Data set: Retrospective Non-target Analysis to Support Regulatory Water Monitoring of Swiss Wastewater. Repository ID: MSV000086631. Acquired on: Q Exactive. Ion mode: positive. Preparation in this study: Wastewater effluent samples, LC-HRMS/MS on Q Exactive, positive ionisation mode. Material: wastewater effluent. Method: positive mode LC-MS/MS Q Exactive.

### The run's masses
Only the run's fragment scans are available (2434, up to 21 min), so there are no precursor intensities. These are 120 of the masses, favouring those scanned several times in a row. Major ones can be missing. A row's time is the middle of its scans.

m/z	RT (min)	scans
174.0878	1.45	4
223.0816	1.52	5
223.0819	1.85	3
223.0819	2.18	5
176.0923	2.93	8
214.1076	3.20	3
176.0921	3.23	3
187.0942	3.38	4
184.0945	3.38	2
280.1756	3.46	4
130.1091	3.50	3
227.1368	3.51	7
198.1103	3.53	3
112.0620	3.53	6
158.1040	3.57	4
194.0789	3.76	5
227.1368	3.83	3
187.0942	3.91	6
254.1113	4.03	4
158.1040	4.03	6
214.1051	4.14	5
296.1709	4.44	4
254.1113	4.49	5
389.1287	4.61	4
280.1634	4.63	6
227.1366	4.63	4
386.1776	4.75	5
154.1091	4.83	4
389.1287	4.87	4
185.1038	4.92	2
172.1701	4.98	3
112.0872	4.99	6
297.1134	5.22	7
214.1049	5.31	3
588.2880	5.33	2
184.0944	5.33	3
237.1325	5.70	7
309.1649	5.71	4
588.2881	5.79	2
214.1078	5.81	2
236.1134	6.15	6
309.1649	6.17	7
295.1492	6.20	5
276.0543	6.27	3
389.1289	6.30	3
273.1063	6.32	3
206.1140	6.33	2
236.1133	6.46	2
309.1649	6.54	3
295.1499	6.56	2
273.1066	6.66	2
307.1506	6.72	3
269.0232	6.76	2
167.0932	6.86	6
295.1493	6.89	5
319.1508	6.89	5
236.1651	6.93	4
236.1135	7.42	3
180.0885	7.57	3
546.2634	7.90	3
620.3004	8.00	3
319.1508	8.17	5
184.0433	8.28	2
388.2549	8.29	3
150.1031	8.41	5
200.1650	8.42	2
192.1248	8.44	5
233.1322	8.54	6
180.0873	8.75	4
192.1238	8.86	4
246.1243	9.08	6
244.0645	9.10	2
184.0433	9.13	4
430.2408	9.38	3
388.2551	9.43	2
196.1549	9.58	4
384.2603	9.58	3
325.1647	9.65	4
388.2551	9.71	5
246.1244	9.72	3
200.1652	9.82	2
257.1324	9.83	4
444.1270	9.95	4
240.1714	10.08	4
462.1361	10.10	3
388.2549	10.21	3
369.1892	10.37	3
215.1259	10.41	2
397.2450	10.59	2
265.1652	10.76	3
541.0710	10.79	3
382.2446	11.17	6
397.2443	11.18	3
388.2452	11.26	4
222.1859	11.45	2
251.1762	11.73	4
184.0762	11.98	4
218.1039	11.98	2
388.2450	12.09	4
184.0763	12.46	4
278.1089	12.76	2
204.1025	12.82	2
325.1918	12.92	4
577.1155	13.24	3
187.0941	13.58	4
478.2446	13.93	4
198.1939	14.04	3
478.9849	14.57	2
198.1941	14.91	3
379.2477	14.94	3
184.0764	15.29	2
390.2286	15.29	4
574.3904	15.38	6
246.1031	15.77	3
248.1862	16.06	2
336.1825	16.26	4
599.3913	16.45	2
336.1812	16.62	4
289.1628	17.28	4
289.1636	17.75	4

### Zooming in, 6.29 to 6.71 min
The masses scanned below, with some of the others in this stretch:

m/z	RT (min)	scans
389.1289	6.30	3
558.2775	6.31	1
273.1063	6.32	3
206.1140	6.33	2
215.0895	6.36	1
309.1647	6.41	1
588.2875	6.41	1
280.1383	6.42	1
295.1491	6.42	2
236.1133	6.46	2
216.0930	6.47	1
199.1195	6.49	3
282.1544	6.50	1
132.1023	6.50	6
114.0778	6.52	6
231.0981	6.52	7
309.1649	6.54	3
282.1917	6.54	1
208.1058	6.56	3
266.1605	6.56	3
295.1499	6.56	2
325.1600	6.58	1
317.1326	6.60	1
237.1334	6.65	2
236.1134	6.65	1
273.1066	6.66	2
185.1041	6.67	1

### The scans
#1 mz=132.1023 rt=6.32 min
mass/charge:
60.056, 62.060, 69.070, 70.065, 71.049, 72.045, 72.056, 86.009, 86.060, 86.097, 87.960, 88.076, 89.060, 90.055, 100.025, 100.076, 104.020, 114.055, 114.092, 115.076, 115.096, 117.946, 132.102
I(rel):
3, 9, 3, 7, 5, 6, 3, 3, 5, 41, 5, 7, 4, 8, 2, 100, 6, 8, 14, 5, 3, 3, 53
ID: Composition C6H14NO2+; not identified further. Confidence 1.00.
Fragment ions: 62.060 C2H8NO+ loss of C4H6O | 70.065 C4H8N+ loss of C2H6O2 | 71.049 C4H7O+ loss of C2H7NO | 72.045 C3H6NO+ loss of C3H8O | 86.060 C4H8NO+ loss of C2H6O | 86.097 C5H12N+ loss of CH2O2 | 88.076 C4H10NO+ loss of C2H4O | 89.060 C4H9O2+ loss of C2H5N | 90.055 C3H8NO2+ loss of C3H6 | 100.076 C5H10NO+ loss of CH4O | 114.092 C6H12NO+ loss of H2O | 115.076 C6H11O2+ loss of NH3 | 132.102 precursor

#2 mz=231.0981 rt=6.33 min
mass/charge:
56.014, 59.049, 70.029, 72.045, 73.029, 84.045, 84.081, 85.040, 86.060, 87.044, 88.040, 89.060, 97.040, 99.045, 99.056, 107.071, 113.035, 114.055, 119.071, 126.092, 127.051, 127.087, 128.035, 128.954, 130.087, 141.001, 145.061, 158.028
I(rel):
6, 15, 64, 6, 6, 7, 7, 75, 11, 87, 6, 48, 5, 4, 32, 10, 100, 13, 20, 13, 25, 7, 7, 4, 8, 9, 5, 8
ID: Composition C9H15N2O5+; not identified further. Confidence 0.97.
Fragment ions: 56.014 C2H2NO+ loss of C7H13NO4 | 59.049 C3H7O+ loss of C6H8N2O4 | 70.029 C3H4NO+ loss of C6H11NO4 | 72.045 C3H6NO+ loss of C6H9NO4 | 73.029 C3H5O2+ loss of C6H10N2O3 | 84.045 C4H6NO+ loss of C5H9NO4 | 84.081 C5H10N+ loss of C4H5NO5 | 85.040 C3H5N2O+ loss of C6H10O4 | 86.060 C4H8NO+ loss of C5H7NO4 | 87.044 C4H7O2+ loss of C5H8N2O3 | 88.040 C3H6NO2+ loss of C6H9NO3 | 89.060 C4H9O2+ loss of C5H6N2O3 | 97.040 C4H5N2O+ loss of C5H10O4 | 99.045 C5H7O2+ loss of C4H8N2O3 | 99.056 C4H7N2O+ loss of C5H8O4 | 107.071 C4H11O3+ loss of C5H4N2O2 | 113.035 C4H5N2O2+ loss of C5H10O3 | 114.055 C5H8NO2+ loss of C4H7NO3 | 119.071 C5H11O3+ loss of C4H4N2O2 | 127.051 C5H7N2O2+ loss of C4H8O3 | 127.087 C6H11N2O+ loss of C3H4O4 | 128.035 C5H6NO3+ loss of C4H9NO2 | 130.087 C6H12NO2+ loss of C3H3NO3 | 145.061 C5H9N2O3+ loss of C4H6O2

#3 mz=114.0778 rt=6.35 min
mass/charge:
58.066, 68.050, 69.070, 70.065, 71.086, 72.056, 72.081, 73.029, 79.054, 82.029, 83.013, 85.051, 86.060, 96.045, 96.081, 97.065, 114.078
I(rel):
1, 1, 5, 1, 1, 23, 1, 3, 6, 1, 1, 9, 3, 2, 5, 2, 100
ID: C3H8N5+; most likely C3H7N5 as [M+H]+. No structure assigned. Confidence 0.98.
Structure candidates for C3H7N5 [M+H]+, most likely first: 1,4-dihydro-1,3,5-triazine-2,6-diamine, NC1=NCN=C(N)N1 40% | none of these 60%

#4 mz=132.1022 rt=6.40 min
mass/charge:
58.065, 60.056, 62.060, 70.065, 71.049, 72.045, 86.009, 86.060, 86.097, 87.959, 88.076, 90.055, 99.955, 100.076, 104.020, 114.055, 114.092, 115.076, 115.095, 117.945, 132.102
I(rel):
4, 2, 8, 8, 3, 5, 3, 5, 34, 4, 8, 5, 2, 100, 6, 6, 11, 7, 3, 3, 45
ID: C6H14NO2+; most likely C6H13NO2 as [M+H]+. No structure assigned. Confidence 0.99.
Fragment ions: 62.060 C2H8NO+ loss of C4H6O | 70.065 C4H8N+ loss of C2H6O2 | 72.045 C3H6NO+ loss of C3H8O | 86.060 C4H8NO+ loss of C2H6O | 86.097 C5H12N+ loss of CH2O2 | 88.076 C4H10NO+ loss of C2H4O | 90.055 C3H8NO2+ loss of C3H6 | 100.076 C5H10NO+ loss of CH4O | 114.092 C6H12NO+ loss of H2O | 115.076 C6H11O2+ loss of NH3 | 132.102 precursor
Structure candidates for C6H13NO2 [M+H]+, most likely first: Leucine, CC(C)CC(N)C(=O)O 13% | NAE 4:0, CCCC(=O)NCCO 5% | N-(2-hydroxyethyl)-2-methylpropanamide, CC(C)C(=O)NCCO 3% | none of these 79%

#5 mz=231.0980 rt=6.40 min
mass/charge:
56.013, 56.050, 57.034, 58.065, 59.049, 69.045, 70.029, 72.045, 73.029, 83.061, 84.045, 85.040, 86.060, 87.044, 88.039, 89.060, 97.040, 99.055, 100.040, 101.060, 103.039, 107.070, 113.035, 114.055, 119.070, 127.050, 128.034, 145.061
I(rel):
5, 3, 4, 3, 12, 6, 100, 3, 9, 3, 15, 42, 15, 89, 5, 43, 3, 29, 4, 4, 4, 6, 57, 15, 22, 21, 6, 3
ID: Composition C9H15N2O5+; not identified further. Confidence 0.97.
Fragment ions: 56.013 C2H2NO+ loss of C7H13NO4 | 57.034 C3H5O+ loss of C6H10N2O4 | 59.049 C3H7O+ loss of C6H8N2O4 | 69.045 C3H5N2+ loss of C6H10O5 | 70.029 C3H4NO+ loss of C6H11NO4 | 73.029 C3H5O2+ loss of C6H10N2O3 | 84.045 C4H6NO+ loss of C5H9NO4 | 85.040 C3H5N2O+ loss of C6H10O4 | 86.060 C4H8NO+ loss of C5H7NO4 | 87.044 C4H7O2+ loss of C5H8N2O3 | 88.039 C3H6NO2+ loss of C6H9NO3 | 89.060 C4H9O2+ loss of C5H6N2O3 | 99.055 C4H7N2O+ loss of C5H8O4 | 107.070 C4H11O3+ loss of C5H4N2O2 | 113.035 C4H5N2O2+ loss of C5H10O3 | 114.055 C5H8NO2+ loss of C4H7NO3 | 119.070 C5H11O3+ loss of C4H4N2O2 | 127.050 C5H7N2O2+ loss of C4H8O3 | 128.034 C5H6NO3+ loss of C4H9NO2

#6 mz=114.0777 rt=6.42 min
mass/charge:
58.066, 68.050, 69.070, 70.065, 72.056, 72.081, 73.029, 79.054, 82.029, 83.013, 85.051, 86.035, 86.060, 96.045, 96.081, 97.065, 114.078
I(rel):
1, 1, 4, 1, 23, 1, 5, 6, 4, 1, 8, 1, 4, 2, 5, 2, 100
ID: C3H8N5+; most likely C3H7N5 as [M+H]+. No structure assigned. Confidence 0.98.
Structure candidates for C3H7N5 [M+H]+, most likely first: 1,4-dihydro-1,3,5-triazine-2,6-diamine, NC1=NCN=C(N)N1 40% | none of these 60%

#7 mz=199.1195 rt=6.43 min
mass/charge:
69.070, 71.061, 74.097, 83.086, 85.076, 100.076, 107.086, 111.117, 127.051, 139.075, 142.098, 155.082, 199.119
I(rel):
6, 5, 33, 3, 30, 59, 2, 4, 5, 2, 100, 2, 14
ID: Tentatively Mebicar, CN1C(=O)N(C)C2C1N(C)C(=O)N2C (C8H14N4O2, [M+H]+). Confidence 0.57. Likely class: Azolidines.
Fragment ions: 69.070 C5H9+ loss of C3H6N4O2 | 71.061 C3H7N2+ loss of C5H8N2O2 | 74.097 C4H12N+ loss of C4H3N3O2 | 85.076 C4H9N2+ loss of C4H6N2O2 | 100.076 C5H10NO+ loss of C3H5N3O | 127.051 C5H7N2O2+ loss of C3H8N2 | 142.098 C6H12N3O+ loss of C2H3NO | 199.119 precursor
Structure candidates for C8H14N4O2 [M+H]+, most likely first: Mebicar, CN1C(=O)N(C)C2C1N(C)C(=O)N2C 57% | none of these 43%

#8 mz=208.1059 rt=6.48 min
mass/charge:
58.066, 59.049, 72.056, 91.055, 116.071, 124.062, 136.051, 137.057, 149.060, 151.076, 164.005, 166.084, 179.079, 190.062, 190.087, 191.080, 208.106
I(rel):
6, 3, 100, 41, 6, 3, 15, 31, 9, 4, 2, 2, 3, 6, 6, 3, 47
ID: Small ions: 116.071 C5H10NO2+, 72.056 C2H6N3+, 58.066 C3H8N+. No confident formula. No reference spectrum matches.

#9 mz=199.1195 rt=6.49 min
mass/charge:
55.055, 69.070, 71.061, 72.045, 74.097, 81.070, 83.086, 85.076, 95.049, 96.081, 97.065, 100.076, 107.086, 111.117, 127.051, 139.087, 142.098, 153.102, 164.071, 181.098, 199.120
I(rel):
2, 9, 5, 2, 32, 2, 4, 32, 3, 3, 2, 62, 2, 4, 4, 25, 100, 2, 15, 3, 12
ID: C8H15N4O2+; most likely C8H14N4O2 as [M+H]+. No structure assigned. Confidence 0.88.
Fragment ions: 69.070 C5H9+ loss of C3H6N4O2 | 71.061 C3H7N2+ loss of C5H8N2O2 | 74.097 C4H12N+ loss of C4H3N3O2 | 83.086 C6H11+ loss of C2H4N4O2 | 85.076 C4H9N2+ loss of C4H6N2O2 | 100.076 C5H10NO+ loss of C3H5N3O | 139.087 C7H11N2O+ loss of CH4N2O | 142.098 C6H12N3O+ loss of C2H3NO | 199.120 precursor

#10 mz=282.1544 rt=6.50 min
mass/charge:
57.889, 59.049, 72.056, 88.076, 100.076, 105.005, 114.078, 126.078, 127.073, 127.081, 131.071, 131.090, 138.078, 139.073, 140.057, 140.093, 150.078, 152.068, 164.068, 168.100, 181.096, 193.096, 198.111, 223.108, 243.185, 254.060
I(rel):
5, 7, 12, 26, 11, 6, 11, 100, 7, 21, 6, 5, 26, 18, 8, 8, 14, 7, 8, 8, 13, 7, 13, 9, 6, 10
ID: Small ions: 140.093 C5H10N5+, 138.078 C5H8N5+, 131.071 C6H11O3+, 100.076 C5H10NO+, 88.076 C4H10NO+, 72.056 C2H6N3+, 59.049 C3H7O+. No confident formula. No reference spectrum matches.

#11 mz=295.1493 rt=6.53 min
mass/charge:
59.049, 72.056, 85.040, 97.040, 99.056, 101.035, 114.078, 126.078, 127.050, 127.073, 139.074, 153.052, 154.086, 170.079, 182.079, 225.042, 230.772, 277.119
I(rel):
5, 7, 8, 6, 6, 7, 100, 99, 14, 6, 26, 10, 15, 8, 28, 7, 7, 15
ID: Small ions: 154.086 C8H12NO2+, 127.050 C5H7N2O2+, 101.035 C3H5N2O2+, 99.056 C4H7N2O+, 97.040 C4H5N2O+, 85.040 C3H5N2O+, 72.056 C2H6N3+, 59.049 C3H7O+. No confident formula. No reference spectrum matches.

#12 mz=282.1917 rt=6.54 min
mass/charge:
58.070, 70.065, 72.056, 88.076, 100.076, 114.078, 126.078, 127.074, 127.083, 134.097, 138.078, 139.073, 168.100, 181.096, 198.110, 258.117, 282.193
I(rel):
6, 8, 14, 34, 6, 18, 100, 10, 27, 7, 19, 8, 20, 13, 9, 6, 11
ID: Small ions: 138.078 C5H8N5+, 88.076 C4H10NO+, 72.056 C2H6N3+, 70.065 C4H8N+. No confident formula. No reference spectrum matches.

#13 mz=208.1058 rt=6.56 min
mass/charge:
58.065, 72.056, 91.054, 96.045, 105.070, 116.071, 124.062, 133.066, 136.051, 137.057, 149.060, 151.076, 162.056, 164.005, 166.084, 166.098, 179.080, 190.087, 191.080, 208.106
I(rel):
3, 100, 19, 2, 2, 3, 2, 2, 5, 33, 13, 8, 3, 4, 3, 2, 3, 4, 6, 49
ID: Small ions: 72.056 C2H6N3+. No confident formula. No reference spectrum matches.

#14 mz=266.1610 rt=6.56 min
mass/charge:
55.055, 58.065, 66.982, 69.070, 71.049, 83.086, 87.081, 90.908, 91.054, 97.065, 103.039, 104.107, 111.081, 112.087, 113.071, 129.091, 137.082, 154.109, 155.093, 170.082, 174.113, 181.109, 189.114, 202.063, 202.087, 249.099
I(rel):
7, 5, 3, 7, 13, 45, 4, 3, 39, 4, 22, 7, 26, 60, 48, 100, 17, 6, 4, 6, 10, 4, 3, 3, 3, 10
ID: Small ions: 174.113 C8H16NO3+, 154.109 C6H12N5+, 137.082 C6H9N4+, 129.091 C7H13O2+, 113.071 C5H9N2O+, 112.087 C5H10N3+, 104.107 C5H14NO+, 103.039 C4H7O3+, 83.086 C6H11+, 71.049 C4H7O+, 69.070 C5H9+, 55.055 C4H7+. No confident formula. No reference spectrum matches.

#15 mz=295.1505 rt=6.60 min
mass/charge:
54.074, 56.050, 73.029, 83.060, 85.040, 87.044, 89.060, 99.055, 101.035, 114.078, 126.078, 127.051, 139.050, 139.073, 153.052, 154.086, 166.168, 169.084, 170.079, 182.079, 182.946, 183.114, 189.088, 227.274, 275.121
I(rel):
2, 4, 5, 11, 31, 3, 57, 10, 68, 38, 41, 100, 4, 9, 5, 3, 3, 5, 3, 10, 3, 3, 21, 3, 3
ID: Small ions: 101.035 C3H5N2O2+, 99.055 C4H7N2O+, 89.060 C4H9O2+, 85.040 C3H5N2O+, 83.060 C4H7N2+, 73.029 C3H5O2+. Possible markers: 89.060 (polyethylene glycol unit). No confident formula. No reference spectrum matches.

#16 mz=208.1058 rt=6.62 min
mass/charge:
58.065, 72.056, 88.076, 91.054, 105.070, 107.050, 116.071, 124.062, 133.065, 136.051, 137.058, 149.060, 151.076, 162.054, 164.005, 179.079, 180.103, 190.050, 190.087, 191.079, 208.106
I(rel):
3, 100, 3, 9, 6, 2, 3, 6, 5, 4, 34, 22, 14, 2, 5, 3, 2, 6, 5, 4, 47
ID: Small ions: 72.056 C2H6N3+. No confident formula. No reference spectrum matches.

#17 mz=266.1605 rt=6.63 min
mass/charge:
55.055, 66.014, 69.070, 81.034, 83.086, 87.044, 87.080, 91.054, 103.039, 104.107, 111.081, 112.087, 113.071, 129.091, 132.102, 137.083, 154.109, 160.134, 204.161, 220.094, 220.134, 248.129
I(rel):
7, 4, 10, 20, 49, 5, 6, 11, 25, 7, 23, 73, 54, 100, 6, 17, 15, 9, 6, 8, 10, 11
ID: Best ion formula, uncertain: C11H24NO6+. This spectrum alone may not be enough to confirm it. Confidence 0.64.
Fragment ions: 55.055 C4H7+ | 69.070 C5H9+ loss of C6H15NO6 | 81.034 C5H5O+ | 83.086 C6H11+ loss of C5H13NO6 | 87.044 C4H7O2+ loss of C7H17NO4 | 87.080 C5H11O+ loss of C6H13NO5 | 91.054 C7H7+ | 103.039 C4H7O3+ loss of C7H17NO3 | 104.107 C5H14NO+ loss of C6H10O5 | 111.081 C7H11O+ | 129.091 C7H13O2+ loss of C4H11NO4 | 132.102 C6H14NO2+ loss of C5H10O4 | 160.134 C8H18NO2+ loss of C3H6O4 | 204.161 C10H22NO3+ loss of CH2O3

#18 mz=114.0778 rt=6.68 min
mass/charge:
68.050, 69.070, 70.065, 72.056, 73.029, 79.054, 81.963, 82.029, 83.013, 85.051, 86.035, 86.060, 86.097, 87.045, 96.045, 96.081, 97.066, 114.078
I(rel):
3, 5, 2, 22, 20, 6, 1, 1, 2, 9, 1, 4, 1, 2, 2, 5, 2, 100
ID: C3H8N5+; most likely C3H7N5 as [M+H]+. No structure assigned.

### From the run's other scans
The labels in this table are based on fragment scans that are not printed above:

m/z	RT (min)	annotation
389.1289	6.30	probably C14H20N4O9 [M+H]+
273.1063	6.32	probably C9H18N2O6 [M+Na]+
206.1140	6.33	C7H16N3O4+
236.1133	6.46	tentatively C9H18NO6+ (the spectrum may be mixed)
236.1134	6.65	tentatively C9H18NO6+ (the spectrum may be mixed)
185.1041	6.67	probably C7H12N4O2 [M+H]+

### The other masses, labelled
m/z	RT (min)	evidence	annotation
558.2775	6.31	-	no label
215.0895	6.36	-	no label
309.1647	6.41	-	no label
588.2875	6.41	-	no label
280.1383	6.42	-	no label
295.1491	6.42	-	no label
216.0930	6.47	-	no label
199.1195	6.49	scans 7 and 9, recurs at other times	tentatively Mebicar, C8H14N4O2 [M+H]+ (perhaps background, or a peak's tail)
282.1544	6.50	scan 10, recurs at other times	no label (perhaps background, or a peak's tail)
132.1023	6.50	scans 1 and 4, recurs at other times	probably C6H13NO2 [M+H]+ (perhaps background, or a peak's tail)
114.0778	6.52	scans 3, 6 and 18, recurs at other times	probably C3H7N5 [M+H]+ (perhaps background, or a peak's tail)
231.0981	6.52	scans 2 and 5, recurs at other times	C9H15N2O5+ (perhaps background, or a peak's tail)
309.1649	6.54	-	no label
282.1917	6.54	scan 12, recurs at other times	no label (perhaps background, or a peak's tail)
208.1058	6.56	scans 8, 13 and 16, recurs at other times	no label (perhaps background, or a peak's tail)
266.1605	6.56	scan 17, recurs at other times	tentatively C11H24NO6+ (perhaps background, or a peak's tail)
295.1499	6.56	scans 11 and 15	no label
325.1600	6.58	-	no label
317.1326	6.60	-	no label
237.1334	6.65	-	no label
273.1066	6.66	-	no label